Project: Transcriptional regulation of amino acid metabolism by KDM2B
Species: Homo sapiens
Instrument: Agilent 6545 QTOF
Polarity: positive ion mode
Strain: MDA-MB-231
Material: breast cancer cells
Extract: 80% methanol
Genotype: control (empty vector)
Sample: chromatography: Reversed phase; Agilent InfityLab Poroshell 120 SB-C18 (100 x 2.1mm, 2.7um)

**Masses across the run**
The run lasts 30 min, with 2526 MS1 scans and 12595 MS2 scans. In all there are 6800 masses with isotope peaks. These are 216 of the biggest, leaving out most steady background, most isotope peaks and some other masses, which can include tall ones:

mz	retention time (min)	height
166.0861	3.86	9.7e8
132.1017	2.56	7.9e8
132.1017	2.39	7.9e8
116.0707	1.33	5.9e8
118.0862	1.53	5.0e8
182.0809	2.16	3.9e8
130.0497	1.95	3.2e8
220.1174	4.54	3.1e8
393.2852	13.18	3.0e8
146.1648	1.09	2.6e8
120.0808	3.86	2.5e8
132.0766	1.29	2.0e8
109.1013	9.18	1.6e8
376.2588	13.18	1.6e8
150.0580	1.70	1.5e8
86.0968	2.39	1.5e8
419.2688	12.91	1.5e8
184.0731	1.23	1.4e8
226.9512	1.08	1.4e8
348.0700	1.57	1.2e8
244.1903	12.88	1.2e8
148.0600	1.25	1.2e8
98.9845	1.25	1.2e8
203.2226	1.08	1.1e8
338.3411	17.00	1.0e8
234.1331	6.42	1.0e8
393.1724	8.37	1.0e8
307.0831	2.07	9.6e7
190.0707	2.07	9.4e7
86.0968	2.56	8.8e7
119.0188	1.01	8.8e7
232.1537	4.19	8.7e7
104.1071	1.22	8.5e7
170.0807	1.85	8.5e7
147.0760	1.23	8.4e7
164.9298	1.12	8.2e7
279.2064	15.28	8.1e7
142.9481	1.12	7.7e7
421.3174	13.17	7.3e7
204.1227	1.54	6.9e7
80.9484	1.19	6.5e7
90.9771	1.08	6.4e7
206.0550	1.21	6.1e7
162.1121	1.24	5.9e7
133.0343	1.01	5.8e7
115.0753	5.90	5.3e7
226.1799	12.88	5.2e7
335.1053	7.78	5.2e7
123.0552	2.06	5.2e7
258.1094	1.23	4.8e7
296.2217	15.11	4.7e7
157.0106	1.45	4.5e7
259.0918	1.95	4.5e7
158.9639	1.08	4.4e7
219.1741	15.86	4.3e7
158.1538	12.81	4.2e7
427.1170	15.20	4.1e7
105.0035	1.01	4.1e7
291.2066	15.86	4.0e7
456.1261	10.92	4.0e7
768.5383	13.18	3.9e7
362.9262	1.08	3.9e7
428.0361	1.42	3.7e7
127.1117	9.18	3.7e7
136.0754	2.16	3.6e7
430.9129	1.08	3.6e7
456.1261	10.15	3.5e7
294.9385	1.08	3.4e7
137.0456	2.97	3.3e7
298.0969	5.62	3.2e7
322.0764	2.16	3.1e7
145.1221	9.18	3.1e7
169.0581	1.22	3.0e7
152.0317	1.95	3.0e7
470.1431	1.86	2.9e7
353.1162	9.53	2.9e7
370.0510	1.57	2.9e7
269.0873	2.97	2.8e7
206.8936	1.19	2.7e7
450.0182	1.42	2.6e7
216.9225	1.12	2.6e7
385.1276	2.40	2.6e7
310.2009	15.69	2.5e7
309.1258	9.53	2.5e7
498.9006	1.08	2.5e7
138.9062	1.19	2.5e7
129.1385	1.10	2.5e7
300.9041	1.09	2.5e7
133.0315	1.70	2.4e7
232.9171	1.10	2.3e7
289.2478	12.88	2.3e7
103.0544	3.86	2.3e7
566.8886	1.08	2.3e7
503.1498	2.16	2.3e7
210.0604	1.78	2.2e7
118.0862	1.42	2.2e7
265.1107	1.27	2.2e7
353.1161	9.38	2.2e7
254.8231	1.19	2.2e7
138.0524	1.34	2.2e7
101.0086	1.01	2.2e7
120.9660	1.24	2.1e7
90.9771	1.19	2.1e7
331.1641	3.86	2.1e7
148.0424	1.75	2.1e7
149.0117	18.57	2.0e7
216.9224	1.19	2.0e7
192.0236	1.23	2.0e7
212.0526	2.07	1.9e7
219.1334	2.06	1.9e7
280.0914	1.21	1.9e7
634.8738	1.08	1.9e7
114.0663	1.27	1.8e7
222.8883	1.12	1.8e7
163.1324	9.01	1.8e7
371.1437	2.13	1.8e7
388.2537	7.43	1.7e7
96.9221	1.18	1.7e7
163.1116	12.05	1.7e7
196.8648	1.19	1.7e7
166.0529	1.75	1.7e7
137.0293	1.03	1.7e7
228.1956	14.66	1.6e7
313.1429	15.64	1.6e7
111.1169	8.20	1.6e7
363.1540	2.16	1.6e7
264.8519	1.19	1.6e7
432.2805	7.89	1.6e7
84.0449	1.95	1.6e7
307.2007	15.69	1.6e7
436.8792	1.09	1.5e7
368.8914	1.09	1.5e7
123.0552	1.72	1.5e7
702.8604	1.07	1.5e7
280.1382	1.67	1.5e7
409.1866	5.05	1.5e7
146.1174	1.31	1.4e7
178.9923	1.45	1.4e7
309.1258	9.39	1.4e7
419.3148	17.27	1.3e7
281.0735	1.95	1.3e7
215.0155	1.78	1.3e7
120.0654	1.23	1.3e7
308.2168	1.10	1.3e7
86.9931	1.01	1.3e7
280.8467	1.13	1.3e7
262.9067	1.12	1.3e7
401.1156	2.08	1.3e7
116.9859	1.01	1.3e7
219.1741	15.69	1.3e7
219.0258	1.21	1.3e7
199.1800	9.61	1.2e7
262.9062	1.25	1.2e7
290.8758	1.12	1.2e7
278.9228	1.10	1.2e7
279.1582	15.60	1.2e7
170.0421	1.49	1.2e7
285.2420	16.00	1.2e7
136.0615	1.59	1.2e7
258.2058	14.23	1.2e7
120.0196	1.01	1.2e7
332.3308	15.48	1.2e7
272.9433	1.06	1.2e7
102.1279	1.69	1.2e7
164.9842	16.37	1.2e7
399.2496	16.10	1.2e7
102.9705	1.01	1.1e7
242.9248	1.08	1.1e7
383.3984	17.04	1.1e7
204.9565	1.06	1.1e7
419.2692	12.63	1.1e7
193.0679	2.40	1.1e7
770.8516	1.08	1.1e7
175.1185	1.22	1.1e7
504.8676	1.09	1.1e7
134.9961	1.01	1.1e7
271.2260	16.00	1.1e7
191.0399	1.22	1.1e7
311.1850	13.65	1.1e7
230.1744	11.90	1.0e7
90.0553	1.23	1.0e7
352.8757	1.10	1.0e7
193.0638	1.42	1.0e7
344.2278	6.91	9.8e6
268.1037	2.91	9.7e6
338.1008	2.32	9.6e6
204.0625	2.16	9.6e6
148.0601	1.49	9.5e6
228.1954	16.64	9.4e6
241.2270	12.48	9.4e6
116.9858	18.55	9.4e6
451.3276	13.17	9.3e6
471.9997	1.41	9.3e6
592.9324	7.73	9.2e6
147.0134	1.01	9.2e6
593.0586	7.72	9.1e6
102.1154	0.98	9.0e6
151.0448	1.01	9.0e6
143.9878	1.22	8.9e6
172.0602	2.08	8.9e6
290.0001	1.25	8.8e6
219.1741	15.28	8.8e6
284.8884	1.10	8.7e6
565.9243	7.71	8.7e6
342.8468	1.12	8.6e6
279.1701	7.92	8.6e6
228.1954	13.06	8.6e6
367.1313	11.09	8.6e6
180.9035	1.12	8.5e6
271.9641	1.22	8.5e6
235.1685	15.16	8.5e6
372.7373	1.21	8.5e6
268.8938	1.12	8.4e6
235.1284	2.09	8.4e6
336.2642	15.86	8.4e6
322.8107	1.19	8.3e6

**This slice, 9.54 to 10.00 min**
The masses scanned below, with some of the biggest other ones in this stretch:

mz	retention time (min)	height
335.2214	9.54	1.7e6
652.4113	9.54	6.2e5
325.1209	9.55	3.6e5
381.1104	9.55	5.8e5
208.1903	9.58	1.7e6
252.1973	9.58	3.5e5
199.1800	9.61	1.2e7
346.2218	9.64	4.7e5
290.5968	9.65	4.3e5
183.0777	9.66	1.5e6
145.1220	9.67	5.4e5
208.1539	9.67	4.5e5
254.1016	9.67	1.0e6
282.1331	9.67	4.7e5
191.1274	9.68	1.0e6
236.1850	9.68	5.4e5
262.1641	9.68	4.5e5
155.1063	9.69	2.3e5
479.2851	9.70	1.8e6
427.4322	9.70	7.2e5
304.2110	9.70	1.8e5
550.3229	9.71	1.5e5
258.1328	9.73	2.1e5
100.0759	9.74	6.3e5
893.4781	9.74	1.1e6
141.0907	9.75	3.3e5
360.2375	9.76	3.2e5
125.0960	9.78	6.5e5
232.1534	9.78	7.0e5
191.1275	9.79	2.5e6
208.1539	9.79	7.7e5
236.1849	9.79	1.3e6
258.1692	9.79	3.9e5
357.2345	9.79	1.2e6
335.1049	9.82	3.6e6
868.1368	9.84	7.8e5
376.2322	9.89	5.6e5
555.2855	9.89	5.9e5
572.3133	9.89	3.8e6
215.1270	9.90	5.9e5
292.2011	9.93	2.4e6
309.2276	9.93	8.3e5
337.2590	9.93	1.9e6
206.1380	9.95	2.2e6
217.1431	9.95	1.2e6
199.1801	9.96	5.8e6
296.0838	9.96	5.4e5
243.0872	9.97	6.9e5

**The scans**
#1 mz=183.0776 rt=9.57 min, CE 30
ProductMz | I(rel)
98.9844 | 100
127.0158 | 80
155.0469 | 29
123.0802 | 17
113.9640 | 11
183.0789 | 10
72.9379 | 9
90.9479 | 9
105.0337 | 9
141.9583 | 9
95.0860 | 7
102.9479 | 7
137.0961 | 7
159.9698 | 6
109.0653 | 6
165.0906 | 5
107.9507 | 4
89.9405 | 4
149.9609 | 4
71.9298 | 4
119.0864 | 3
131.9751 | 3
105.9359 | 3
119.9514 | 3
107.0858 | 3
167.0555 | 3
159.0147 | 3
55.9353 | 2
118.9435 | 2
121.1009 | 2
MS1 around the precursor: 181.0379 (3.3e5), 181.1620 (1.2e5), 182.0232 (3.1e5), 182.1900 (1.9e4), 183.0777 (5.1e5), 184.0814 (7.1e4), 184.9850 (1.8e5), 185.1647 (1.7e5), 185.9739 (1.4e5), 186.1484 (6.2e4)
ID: [M+H]+ of C6H15O4P; probably Triethyl phosphate, CCOP(=O)(OCC)OCC or a near isomer. (p = 0.74).
Candidates for C6H15O4P [M+H]+, with the chance of each: Triethyl phosphate, CCOP(=O)(OCC)OCC, p=0.50; other, p=0.50
Assigned peaks: 98.9844 H4O4P+ (C6H12 lost); 127.0158 C2H8O4P+ (C4H8 lost); 155.0469 C4H12O4P+ (C2H4 lost); 183.0789 C6H16O4P+ (precursor)

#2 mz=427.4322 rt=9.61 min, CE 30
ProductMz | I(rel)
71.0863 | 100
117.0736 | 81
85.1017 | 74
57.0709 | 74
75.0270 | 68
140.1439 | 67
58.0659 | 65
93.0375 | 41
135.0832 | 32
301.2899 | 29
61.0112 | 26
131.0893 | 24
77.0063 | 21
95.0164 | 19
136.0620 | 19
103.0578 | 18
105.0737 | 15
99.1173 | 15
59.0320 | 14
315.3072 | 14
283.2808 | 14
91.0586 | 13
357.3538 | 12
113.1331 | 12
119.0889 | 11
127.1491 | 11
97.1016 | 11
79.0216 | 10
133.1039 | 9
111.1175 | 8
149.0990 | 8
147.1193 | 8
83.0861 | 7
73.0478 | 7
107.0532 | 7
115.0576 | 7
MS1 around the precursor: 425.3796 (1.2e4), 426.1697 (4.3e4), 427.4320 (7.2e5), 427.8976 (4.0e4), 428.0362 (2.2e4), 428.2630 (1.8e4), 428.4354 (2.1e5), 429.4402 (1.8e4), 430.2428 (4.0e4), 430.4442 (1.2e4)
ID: Small ions: 140.1439 C9H18N+, 136.0620 C5H6N5+, 113.1331 C8H17+, 111.1175 C8H15+, 99.1173 C7H15+, 97.1016 C7H13+, 85.1017 C6H13+, 83.0861 C6H11+, 71.0863 C5H11+. Commonly read as 136.0620 (protonated adenine), though other structures fit.

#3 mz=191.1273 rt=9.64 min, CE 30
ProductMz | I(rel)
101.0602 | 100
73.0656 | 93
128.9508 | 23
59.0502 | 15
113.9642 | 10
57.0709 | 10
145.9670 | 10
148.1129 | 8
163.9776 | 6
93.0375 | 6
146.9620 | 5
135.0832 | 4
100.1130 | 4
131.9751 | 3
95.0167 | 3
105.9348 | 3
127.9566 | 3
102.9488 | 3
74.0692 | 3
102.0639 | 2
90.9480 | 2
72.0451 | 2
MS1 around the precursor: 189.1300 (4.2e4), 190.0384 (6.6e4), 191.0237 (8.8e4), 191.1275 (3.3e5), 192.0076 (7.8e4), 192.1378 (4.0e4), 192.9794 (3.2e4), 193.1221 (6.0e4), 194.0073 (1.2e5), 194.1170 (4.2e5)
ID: C9H19O4+; most likely C9H18O4 as [M+H]+. No structure assigned. (p = 0.92).
Assigned peaks: 57.0709 C4H9+ (C5H10O4 lost); 59.0502 C3H7O+ (C6H12O3 lost); 73.0656 C4H9O+ (C5H10O3 lost); 101.0602 C5H9O2+ (C4H10O2 lost)

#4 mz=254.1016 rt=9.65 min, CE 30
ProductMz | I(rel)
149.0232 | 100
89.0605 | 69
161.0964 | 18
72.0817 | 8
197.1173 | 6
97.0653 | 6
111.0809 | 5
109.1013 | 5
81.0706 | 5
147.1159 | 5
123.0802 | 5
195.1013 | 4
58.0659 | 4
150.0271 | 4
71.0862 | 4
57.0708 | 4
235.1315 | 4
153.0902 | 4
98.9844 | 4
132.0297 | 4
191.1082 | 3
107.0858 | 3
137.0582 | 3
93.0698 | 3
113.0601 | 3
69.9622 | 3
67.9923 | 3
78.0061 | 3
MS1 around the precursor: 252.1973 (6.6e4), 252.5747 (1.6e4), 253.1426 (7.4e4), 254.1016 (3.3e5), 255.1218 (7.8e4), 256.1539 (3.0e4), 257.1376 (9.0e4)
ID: Tentative composition C12H16NO5+. (p = 0.51).
Assigned peaks: 57.0708 C4H9+ (C8H7NO5 lost); 71.0862 C5H11+ (C7H5NO5 lost); 81.0706 C6H9+ (C6H7NO5 lost); 89.0605 C4H9O2+ (C8H7NO3 lost); 97.0653 C6H9O+ (C6H7NO4 lost); 109.1013 C8H13+ (C4H3NO5 lost); 111.0809 C7H11O+ (C5H5NO4 lost); 123.0802 C8H11O+ (C4H5NO4 lost); 149.0232 C8H5O3+ (C4H11NO2 lost); 161.0964 C11H13O+ (CH3NO4 lost); 195.1013 C11H15O3+ (CHNO2 lost)

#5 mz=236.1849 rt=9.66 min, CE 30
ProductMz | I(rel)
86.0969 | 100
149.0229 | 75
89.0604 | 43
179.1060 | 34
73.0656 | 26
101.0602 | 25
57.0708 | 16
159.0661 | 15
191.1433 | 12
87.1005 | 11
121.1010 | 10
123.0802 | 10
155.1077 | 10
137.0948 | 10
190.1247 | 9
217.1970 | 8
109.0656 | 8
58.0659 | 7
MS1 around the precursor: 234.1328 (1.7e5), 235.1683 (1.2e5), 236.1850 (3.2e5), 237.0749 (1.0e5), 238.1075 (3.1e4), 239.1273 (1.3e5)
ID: Composition C11H26NO4+; not identified further. (p = 0.95).
Assigned peaks: 57.0708 C4H9+ (C7H17NO4 lost); 58.0659 C3H8N+ (C8H18O4 lost); 73.0656 C4H9O+ (C7H17NO3 lost); 86.0969 C5H12N+ (C6H14O4 lost); 89.0604 C4H9O2+ (C7H17NO2 lost); 101.0602 C5H9O2+; 109.0656 C7H9O+; 121.1010 C9H13+; 123.0802 C8H11O+; 155.1077 C9H15O2+

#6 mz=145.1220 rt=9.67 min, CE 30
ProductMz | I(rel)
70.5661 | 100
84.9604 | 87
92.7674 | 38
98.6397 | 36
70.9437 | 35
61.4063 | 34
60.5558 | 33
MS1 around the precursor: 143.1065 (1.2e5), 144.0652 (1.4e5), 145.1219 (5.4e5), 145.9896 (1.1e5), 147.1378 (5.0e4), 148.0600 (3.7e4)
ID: Composition C8H17O2+; not identified further. A better scan would help confirm this. Much of the strong signal is not assigned to this ion.

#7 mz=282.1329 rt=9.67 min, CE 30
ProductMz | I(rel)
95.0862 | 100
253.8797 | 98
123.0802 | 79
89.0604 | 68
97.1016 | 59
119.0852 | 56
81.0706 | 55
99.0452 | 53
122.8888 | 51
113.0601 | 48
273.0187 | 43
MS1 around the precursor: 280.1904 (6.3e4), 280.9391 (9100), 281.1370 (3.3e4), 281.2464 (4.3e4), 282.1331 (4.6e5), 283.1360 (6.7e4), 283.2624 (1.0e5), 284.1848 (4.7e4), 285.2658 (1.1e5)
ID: Tentative composition C14H20NO5+. (p = 0.89).
Candidates for C14H19NO5 [M+H]+, with the chance of each: CCOC(=O)c1cc(CCCCC2CCC(=O)O2)on1, p=0.15; other, p=0.85
Assigned peaks: 81.0706 C6H9+; 89.0604 C4H9O2+ (C10H11NO3 lost); 95.0862 C7H11+ (C7H9NO5 lost); 97.1016 C7H13+ (C7H7NO5 lost); 99.0452 C5H7O2+ (C9H13NO3 lost); 113.0601 C6H9O2+ (C8H11NO3 lost); 119.0852 C9H11+ (C5H9NO5 lost); 123.0802 C8H11O+ (C6H9NO4 lost)

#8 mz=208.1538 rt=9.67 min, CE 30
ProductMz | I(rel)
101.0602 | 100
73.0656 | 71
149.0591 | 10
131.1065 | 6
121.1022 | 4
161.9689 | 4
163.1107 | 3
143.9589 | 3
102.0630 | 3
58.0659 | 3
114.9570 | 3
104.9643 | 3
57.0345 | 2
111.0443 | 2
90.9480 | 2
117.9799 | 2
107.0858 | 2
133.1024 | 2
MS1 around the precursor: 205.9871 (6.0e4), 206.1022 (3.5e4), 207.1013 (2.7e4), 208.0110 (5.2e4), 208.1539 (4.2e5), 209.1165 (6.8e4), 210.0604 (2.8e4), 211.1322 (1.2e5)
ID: Appears at about the same time as scan 3, and together they fit one molecule, C9H18O4, as [M+H]+ there and [M+NH4]+ here. That would make the ion C9H22NO4+.
Candidates for C9H18O4 [M+NH4]+, with the chance of each: 1-(1-methoxypropan-2-yloxy)propan-2-yl acetate, COCC(C)OCC(C)OC(C)=O, p=0.24; 2-(1-methoxypropan-2-yloxy)propyl acetate, COCC(C)OC(C)COC(C)=O, p=0.05; 2-(2-methoxypropoxy)propyl acetate, COC(C)COC(C)COC(C)=O, p=0.05; other, p=0.66
Assigned peaks: 73.0656 C4H9O+ (C5H13NO3 lost); 101.0602 C5H9O2+; 131.1065 C7H15O2+ (C2H7NO2 lost)

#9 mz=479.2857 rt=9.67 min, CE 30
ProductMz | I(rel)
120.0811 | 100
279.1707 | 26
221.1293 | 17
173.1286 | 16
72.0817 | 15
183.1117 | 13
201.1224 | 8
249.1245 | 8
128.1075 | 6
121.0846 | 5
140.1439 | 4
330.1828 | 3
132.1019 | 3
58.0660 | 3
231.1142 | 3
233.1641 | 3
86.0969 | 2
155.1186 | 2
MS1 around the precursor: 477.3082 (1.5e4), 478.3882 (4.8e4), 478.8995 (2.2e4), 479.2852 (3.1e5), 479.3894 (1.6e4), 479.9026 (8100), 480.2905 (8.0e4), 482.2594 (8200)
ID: C24H39N4O6+; most likely C24H38N4O6 as [M+H]+. No structure assigned. (p = 1.00). Class: Polypeptides.
Assigned peaks: 72.0817 C4H10N+; 120.0811 C8H10N+; 128.1075 C7H14NO+; 140.1439 C9H18N+; 173.1286 C8H17N2O2+; 221.1293 C12H17N2O2+; 249.1245 C13H17N2O3+; 279.1707 C15H23N2O3+

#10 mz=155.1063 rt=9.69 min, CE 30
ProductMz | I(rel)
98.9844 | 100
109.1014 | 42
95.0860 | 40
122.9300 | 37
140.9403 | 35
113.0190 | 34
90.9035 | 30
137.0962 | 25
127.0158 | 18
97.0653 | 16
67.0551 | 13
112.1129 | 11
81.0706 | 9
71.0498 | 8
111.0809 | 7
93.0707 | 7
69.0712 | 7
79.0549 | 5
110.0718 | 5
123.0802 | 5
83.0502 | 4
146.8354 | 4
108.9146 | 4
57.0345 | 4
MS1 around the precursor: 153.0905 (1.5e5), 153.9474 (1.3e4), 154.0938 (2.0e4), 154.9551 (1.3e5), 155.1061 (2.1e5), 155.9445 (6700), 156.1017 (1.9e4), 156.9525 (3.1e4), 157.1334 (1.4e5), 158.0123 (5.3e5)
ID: Composition C9H15O2+; not identified further. Much of the strong signal is not assigned to this ion.

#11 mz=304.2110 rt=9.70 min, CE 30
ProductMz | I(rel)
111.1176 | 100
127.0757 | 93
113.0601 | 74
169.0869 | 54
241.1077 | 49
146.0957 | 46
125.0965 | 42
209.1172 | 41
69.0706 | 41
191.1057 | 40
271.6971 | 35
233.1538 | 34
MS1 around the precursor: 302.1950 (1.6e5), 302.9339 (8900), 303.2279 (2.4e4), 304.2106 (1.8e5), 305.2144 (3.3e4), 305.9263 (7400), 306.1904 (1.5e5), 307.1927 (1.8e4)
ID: Tentative composition C15H30NO5+. (p = 0.61).
Assigned peaks: 69.0706 C5H9+; 111.1176 C8H15+ (C7H15NO5 lost); 113.0601 C6H9O2+ (C9H21NO3 lost); 125.0965 C8H13O+ (C7H17NO4 lost); 127.0757 C7H11O2+ (C8H19NO3 lost); 209.1172 C12H17O3+; 233.1538 C15H21O2+

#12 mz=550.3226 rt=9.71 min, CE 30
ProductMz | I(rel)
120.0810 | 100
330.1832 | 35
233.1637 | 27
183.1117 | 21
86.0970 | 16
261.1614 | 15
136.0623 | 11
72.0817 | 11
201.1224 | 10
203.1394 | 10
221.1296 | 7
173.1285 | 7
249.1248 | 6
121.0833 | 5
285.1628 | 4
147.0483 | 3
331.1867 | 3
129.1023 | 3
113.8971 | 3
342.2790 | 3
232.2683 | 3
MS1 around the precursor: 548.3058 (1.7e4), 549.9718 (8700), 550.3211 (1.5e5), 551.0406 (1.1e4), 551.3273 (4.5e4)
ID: Tentative composition C27H44N5O7+. This spectrum alone may not be enough to confirm it. (p = 0.65).
Assigned peaks: 72.0817 C4H10N+; 86.0970 C5H12N+; 120.0810 C8H10N+; 136.0623 C5H6N5+; 173.1285 C8H17N2O2+; 183.1117 C7H13N5O+•; 203.1394 C9H19N2O3+; 221.1296 C12H17N2O2+; 249.1248 C13H17N2O3+; 261.1614 C15H21N2O2+; 330.1832 C18H24N3O3+

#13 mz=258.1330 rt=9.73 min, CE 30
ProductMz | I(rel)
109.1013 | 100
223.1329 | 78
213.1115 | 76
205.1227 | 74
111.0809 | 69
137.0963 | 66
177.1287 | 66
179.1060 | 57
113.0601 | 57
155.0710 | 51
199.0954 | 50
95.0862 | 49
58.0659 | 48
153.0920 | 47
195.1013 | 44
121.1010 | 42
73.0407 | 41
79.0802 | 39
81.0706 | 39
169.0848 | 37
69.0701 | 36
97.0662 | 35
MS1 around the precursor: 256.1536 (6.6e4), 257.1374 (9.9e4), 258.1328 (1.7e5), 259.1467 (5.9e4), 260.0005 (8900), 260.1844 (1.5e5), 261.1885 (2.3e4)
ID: Tentative composition C12H20NO5+. (p = 0.79).
Assigned peaks: 58.0659 C3H8N+; 69.0701 C5H9+ (C7H11NO5 lost); 81.0706 C6H9+ (C6H11NO5 lost); 95.0862 C7H11+ (C5H9NO5 lost); 109.1013 C8H13+ (C4H7NO5 lost); 111.0809 C7H11O+ (C5H9NO4 lost); 113.0601 C6H9O2+ (C6H11NO3 lost); 121.1010 C9H13+ (C3H7NO5 lost); 137.0963 C9H13O+ (C3H7NO4 lost); 153.0920 C9H13O2+ (C3H7NO3 lost); 155.0710 C8H11O3+ (C4H9NO2 lost); 195.1013 C11H15O3+ (CH5NO2 lost)

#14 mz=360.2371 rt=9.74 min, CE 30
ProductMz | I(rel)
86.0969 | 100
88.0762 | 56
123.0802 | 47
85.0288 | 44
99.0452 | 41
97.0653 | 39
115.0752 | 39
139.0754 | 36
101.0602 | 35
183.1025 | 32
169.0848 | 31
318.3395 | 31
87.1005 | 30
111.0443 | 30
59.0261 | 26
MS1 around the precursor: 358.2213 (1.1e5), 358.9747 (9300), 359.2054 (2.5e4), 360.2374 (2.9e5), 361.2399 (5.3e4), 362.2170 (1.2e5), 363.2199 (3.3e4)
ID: Tentative composition C18H34NO6+. (p = 0.83).
Candidates for C18H33NO6 [M+H]+, with the chance of each: C=C(C(=O)C(CC(C)C)NC(=O)OC(C)(C)C)C(OC)(OC)OCC, p=0.34; other, p=0.66
Assigned peaks: 85.0288 C4H5O2+; 86.0969 C5H12N+; 88.0762 C4H10NO+; 97.0653 C6H9O+; 99.0452 C5H7O2+; 101.0602 C5H9O2+; 111.0443 C6H7O2+; 115.0752 C6H11O2+; 123.0802 C8H11O+; 139.0754 C8H11O2+; 183.1025 C10H15O3+ (C8H19NO3 lost)

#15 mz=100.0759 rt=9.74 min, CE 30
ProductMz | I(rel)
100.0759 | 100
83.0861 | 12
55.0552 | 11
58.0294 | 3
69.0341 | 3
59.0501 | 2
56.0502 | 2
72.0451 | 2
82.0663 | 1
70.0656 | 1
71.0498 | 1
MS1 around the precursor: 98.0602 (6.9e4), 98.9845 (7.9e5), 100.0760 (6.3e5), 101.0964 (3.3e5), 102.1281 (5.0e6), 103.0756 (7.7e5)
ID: Tentative composition C5H10NO+. (p = 0.85).
Assigned peaks: 55.0552 C4H7+ (CH3NO lost); 56.0502 C3H6N+ (C2H4O lost); 58.0294 C2H4NO+ (C3H6 lost); 59.0501 C3H7O+ (C2H3N lost); 69.0341 C4H5O+ (CH5N lost); 70.0656 C4H8N+ (CH2O lost); 71.0498 C4H7O+ (CH3N lost); 72.0451 C3H6NO+ (C2H4 lost); 82.0663 C5H8N+ (H2O lost); 100.0759 C5H10NO+ (precursor)

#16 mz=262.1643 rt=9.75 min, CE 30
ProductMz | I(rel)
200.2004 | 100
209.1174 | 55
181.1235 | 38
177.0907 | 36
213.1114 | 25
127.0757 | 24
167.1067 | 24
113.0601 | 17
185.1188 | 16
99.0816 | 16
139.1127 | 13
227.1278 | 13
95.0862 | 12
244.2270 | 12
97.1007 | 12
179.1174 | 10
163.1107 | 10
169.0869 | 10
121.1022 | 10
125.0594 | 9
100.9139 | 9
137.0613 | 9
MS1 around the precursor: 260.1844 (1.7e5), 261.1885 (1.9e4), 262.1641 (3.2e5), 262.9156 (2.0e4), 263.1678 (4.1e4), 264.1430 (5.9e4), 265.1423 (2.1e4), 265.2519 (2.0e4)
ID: C12H24NO5+; most likely C12H20O5 as [M+NH4]+. No structure assigned. (p = 0.96).
Assigned peaks: 95.0862 C7H11+ (C5H13NO5 lost); 97.1007 C7H13+ (C5H11NO5 lost); 99.0816 C6H11O+ (C6H13NO4 lost); 113.0601 C6H9O2+ (C6H15NO3 lost); 121.1022 C9H13+; 125.0594 C7H9O2+; 127.0757 C7H11O2+ (C5H13NO3 lost); 139.1127 C9H15O+ (C3H9NO4 lost); 167.1067 C10H15O2+; 169.0869 C9H13O3+; 177.0907 C11H13O2+; 181.1235 C11H17O2+; 185.1188 C10H17O3+ (C2H7NO2 lost); 209.1174 C12H17O3+ (2 H2O + NH3 lost); 227.1278 C12H19O4+ (H2O + NH3 lost)

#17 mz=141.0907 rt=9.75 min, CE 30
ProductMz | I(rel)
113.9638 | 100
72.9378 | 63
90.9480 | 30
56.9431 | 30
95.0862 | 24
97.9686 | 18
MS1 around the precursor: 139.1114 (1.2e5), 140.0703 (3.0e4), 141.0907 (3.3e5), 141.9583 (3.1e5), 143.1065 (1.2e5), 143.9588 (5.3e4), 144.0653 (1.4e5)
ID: C8H13O2+; most likely C8H12O2 as [M+H]+. No structure assigned. Much of the strong signal is not assigned to this ion.

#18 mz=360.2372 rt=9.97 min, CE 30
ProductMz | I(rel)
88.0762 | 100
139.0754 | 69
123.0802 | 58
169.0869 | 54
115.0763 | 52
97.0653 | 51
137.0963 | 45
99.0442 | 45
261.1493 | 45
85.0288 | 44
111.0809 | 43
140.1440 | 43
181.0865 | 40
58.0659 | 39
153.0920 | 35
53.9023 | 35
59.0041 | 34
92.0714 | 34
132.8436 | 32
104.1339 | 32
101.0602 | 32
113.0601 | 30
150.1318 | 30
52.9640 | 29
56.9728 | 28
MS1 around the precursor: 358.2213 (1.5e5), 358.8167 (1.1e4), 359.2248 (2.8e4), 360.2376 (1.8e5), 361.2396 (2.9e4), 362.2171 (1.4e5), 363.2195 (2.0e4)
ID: Tentative composition C18H34NO6+. (p = 0.83).
Assigned peaks: 58.0659 C3H8N+; 85.0288 C4H5O2+; 88.0762 C4H10NO+; 92.0714 C3H10NO2+; 97.0653 C6H9O+; 99.0442 C5H7O2+; 101.0602 C5H9O2+; 111.0809 C7H11O+; 113.0601 C6H9O2+; 115.0763 C6H11O2+; 123.0802 C8H11O+; 137.0963 C9H13O+; 139.0754 C8H11O2+; 140.1440 C9H18N+; 153.0920 C9H13O2+; 169.0869 C9H13O3+ (C9H21NO3 lost); 181.0865 C10H13O3+; 261.1493 C16H21O3+

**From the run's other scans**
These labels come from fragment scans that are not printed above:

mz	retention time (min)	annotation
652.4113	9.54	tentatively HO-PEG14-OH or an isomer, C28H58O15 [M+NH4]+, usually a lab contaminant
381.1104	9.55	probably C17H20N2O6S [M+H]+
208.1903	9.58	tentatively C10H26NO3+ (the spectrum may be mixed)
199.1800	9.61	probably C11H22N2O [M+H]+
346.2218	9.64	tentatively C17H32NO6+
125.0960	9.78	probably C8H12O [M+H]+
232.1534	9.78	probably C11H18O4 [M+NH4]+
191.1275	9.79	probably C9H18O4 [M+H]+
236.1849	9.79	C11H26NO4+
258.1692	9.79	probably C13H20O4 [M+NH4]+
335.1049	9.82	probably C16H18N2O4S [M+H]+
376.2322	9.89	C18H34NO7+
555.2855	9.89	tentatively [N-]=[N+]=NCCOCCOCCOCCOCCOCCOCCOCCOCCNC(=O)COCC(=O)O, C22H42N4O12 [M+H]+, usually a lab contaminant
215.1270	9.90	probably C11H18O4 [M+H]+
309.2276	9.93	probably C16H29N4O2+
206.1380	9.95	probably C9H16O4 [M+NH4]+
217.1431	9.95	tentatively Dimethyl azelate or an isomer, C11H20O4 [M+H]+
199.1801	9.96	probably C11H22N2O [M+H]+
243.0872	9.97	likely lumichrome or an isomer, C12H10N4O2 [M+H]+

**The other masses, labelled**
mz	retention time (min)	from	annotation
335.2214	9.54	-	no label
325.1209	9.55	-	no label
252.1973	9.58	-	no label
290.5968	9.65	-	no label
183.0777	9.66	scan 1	likely Triethyl phosphate or an isomer, C6H15O4P [M+H]+, usually a lab contaminant
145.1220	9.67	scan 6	probably C8H17O2+ (the spectrum may be mixed)
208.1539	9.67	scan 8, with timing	probably [M+NH4]+ of the molecule that gives 191.1274 (C9H18O4)
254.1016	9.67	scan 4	tentatively C12H16NO5+
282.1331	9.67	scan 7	tentatively C14H20NO5+
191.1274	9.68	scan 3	probably C9H18O4 [M+H]+
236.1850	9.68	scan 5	C11H26NO4+
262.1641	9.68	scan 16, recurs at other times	probably C12H20O5 [M+NH4]+ (perhaps background, or a peak's tail)
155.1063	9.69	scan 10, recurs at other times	probably C9H15O2+ (the spectrum may be mixed) (perhaps background, or a peak's tail)
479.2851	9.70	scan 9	probably C24H38N4O6 [M+H]+
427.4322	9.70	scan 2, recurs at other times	no label (perhaps background, or a peak's tail)
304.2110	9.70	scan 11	tentatively C15H30NO5+
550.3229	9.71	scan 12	tentatively C27H44N5O7+
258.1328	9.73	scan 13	tentatively C12H20NO5+
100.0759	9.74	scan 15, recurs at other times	tentatively C5H10NO+ (perhaps background, or a peak's tail)
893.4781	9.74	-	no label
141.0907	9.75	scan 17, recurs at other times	probably C8H12O2 [M+H]+ (the spectrum may be mixed) (perhaps background, or a peak's tail)
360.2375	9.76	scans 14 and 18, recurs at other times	tentatively C18H34NO6+ (perhaps background, or a peak's tail)
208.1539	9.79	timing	probably [M+NH4]+ of the molecule that gives 191.1275 (C9H18O4)
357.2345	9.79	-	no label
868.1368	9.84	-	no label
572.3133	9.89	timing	probably [M+NH4]+ of the molecule that gives 555.2855 (C22H42N4O12), usually a lab contaminant
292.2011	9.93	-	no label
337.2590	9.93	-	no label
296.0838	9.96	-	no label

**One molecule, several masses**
- At 9.68 min, 2 masses probably come from one molecule, C9H18O4: 191.1274 [M+H]+ and 208.1539 [M+NH4]+.
- At 9.79 min, 2 masses probably come from one molecule, C9H18O4: 191.1275 [M+H]+ and 208.1539 [M+NH4]+.
- At 9.89 min, 2 masses probably come from one molecule, tentatively [N-]=[N+]=NCCOCCOCCOCCOCCOCCOCCOCCOCCNC(=O)COCC(=O)O (C22H42N4O12), usually a lab contaminant: 555.2855 [M+H]+ and 572.3133 [M+NH4]+.